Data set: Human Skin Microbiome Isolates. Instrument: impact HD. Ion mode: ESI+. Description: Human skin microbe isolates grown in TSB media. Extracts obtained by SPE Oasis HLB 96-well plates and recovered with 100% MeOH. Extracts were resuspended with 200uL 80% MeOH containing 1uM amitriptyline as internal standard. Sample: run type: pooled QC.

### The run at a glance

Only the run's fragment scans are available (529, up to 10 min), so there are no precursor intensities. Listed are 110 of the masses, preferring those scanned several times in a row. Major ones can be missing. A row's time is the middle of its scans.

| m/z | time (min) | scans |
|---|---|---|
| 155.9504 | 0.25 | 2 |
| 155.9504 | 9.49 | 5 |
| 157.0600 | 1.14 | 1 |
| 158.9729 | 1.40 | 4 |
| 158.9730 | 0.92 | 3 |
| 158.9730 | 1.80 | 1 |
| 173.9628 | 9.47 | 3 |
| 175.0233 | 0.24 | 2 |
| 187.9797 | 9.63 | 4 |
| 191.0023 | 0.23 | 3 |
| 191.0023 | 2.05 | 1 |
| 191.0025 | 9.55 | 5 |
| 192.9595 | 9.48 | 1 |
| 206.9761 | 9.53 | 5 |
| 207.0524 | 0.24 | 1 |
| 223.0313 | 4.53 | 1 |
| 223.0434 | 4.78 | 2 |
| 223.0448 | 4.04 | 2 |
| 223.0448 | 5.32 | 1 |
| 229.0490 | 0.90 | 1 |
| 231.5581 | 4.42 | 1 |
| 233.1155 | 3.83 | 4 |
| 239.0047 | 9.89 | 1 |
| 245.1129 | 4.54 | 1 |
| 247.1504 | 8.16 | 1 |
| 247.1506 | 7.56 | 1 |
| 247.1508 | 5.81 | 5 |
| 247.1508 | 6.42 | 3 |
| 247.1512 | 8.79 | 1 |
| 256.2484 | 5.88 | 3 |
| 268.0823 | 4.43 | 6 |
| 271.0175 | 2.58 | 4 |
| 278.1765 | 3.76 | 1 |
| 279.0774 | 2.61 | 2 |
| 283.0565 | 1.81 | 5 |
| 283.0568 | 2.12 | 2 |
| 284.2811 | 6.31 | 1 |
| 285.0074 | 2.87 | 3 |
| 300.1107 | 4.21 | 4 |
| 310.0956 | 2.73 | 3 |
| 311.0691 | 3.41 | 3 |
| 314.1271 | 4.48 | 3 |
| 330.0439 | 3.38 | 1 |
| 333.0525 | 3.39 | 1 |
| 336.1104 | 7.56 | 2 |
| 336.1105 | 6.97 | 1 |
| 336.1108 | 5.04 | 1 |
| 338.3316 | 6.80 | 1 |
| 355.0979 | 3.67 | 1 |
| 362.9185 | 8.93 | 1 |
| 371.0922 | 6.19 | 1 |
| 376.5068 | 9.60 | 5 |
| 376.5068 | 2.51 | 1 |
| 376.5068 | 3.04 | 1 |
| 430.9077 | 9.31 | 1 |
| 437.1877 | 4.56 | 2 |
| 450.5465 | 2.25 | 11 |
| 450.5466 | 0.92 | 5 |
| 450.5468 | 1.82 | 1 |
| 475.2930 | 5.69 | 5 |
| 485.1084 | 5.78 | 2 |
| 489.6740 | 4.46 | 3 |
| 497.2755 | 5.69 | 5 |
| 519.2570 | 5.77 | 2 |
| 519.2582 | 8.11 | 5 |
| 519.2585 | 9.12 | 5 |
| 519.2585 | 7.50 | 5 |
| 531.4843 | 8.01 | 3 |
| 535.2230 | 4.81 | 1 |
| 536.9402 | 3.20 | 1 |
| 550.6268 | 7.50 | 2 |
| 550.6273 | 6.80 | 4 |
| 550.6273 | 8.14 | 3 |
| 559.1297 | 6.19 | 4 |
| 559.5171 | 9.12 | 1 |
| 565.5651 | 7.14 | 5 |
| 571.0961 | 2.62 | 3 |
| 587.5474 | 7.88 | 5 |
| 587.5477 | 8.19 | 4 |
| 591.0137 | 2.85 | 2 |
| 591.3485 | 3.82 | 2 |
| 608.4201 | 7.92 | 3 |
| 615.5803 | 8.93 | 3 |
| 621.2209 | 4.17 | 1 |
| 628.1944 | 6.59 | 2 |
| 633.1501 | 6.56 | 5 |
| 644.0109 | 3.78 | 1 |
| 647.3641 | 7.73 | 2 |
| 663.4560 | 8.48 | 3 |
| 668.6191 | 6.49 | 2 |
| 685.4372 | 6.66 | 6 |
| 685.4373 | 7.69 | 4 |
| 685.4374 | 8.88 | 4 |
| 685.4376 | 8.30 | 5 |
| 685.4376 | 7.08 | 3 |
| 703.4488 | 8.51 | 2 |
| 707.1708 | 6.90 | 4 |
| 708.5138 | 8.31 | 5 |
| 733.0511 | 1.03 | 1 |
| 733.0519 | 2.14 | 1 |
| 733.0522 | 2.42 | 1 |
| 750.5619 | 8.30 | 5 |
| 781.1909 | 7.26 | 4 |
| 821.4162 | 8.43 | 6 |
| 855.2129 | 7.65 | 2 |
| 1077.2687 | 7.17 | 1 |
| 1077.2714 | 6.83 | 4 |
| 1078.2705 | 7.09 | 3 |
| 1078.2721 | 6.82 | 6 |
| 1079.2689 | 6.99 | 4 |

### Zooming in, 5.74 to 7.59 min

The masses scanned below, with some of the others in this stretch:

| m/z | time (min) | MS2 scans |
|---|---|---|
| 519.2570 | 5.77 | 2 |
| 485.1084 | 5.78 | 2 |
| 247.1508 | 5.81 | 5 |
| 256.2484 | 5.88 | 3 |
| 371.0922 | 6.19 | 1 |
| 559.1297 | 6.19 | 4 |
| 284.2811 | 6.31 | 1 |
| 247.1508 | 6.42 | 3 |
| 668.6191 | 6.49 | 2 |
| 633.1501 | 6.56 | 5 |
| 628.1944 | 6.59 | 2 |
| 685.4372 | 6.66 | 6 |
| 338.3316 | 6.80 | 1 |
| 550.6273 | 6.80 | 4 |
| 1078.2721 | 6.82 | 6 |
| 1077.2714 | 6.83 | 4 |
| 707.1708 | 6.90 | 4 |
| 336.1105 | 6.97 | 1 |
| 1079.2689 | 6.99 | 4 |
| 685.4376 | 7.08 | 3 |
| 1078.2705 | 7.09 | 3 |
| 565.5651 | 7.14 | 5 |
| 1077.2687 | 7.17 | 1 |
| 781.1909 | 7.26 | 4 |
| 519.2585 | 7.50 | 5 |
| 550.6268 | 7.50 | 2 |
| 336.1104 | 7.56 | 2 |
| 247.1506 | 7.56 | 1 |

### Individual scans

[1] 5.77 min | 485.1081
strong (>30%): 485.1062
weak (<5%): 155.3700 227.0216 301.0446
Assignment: Likely siloxane background ion. A better scan would help confirm this.

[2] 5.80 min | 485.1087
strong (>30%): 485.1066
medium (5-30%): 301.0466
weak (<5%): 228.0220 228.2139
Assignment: Likely siloxane background ion. A better scan would help confirm this.

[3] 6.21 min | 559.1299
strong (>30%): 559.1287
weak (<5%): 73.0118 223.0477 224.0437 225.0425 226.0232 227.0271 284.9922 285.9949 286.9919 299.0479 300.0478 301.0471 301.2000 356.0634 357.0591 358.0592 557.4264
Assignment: Ion formula probably C26H25ClN6NaO3S+. A better scan would help confirm this.
Ranked candidates for C26H25ClN6O3S [M+Na]+: N#CCCN(C1CCCC1)S(=O)(=O)c1ccc(Nc2ncc3c(n2)-c2ccc(Cl)cc2NC(=O)C3)cc1 (0.08); [C-]#[N+]CCN(C1CCCC1)S(=O)(=O)c1ccc(Nc2ncc3c(n2)-c2ccc(Cl)cc2NC(=O)C3)cc1 (0.03); not listed (0.89)

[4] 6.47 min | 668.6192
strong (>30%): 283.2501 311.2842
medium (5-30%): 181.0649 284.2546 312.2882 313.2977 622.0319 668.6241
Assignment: Ion formula probably C41H82NO5+. A better scan would help confirm this.

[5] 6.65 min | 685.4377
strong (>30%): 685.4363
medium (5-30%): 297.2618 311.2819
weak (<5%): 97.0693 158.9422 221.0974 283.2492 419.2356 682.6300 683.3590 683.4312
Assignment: Ion formula probably C42H63NaO4P+. A better scan would help confirm this.

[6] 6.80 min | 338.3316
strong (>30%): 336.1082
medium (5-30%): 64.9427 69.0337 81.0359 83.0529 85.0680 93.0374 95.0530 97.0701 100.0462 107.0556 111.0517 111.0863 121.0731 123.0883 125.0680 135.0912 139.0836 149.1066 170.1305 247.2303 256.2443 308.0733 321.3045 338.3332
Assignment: Not annotated.

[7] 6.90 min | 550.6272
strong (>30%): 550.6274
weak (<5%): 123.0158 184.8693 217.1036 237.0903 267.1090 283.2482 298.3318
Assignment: Likely inorganic or metal-containing ion. A better scan would help confirm this.

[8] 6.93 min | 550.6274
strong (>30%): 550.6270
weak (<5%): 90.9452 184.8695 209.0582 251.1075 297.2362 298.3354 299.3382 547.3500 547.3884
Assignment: Likely inorganic or metal-containing ion. A better scan would help confirm this.

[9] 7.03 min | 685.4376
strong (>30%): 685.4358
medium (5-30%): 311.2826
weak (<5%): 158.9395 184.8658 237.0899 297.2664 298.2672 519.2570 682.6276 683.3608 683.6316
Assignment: Ion formula probably C37H67O7P2+. A better scan would help confirm this.

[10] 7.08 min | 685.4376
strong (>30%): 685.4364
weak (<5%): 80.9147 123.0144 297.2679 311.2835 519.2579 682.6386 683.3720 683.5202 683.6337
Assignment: Ion formula probably C37H67O7P2+. A better scan would help confirm this.

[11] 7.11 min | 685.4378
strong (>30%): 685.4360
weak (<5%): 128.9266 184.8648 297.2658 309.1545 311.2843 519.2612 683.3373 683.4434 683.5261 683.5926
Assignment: Ion formula probably C37H67O7P2+. A better scan would help confirm this.

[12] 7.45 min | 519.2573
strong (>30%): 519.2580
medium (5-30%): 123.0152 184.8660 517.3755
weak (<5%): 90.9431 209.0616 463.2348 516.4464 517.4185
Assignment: Ion formula probably C27H34F3N4O3+. A better scan would help confirm this.

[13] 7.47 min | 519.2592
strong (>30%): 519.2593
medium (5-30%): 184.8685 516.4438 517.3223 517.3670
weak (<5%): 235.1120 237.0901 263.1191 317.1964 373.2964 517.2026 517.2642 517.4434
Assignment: Ion formula probably C27H34F3N4O3+. A better scan would help confirm this.

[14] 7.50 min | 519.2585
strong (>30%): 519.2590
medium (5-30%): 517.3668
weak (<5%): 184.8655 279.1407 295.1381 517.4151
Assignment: Ion formula probably C27H34F3N4O3+. A better scan would help confirm this.

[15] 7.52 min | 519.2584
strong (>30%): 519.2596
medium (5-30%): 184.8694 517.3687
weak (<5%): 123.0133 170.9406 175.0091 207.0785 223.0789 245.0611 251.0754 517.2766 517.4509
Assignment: Ion formula probably C27H34F3N4O3+. A better scan would help confirm this.

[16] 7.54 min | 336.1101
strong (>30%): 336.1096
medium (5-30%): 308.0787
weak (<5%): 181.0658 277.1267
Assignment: Neutral losses: C2H4 to 308.0787. Ion formula probably C17H14N5O3+. A better scan would help confirm this.

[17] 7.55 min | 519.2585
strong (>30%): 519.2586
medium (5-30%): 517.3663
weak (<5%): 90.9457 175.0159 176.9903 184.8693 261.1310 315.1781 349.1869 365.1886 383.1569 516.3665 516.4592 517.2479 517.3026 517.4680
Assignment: Ion formula probably C27H34F3N4O3+. A better scan would help confirm this.

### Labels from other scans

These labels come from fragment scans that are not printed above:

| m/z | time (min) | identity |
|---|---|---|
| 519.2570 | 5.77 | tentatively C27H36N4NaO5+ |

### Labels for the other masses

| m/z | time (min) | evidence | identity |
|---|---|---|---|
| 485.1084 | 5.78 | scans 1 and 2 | probably a siloxane background ion |
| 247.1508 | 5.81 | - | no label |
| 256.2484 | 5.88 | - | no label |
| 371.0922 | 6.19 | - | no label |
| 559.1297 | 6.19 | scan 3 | tentatively C26H25ClN6NaO3S+ |
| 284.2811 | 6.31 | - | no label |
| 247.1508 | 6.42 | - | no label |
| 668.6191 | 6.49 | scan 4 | tentatively C41H82NO5+ |
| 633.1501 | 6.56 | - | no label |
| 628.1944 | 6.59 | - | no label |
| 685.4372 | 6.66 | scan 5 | tentatively C42H63NaO4P+ |
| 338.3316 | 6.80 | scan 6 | no label |
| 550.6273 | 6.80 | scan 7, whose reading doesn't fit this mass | no label |
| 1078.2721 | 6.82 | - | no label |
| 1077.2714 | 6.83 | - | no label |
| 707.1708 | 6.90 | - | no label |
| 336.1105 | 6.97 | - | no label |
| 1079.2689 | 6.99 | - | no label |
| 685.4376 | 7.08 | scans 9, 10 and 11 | tentatively C37H67O7P2+ |
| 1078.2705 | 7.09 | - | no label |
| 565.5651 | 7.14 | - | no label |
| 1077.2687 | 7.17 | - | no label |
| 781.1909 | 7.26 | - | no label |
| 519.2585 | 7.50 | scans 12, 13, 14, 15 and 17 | tentatively C27H34F3N4O3+ |
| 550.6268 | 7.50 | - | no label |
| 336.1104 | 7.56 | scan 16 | tentatively C17H14N5O3+ |
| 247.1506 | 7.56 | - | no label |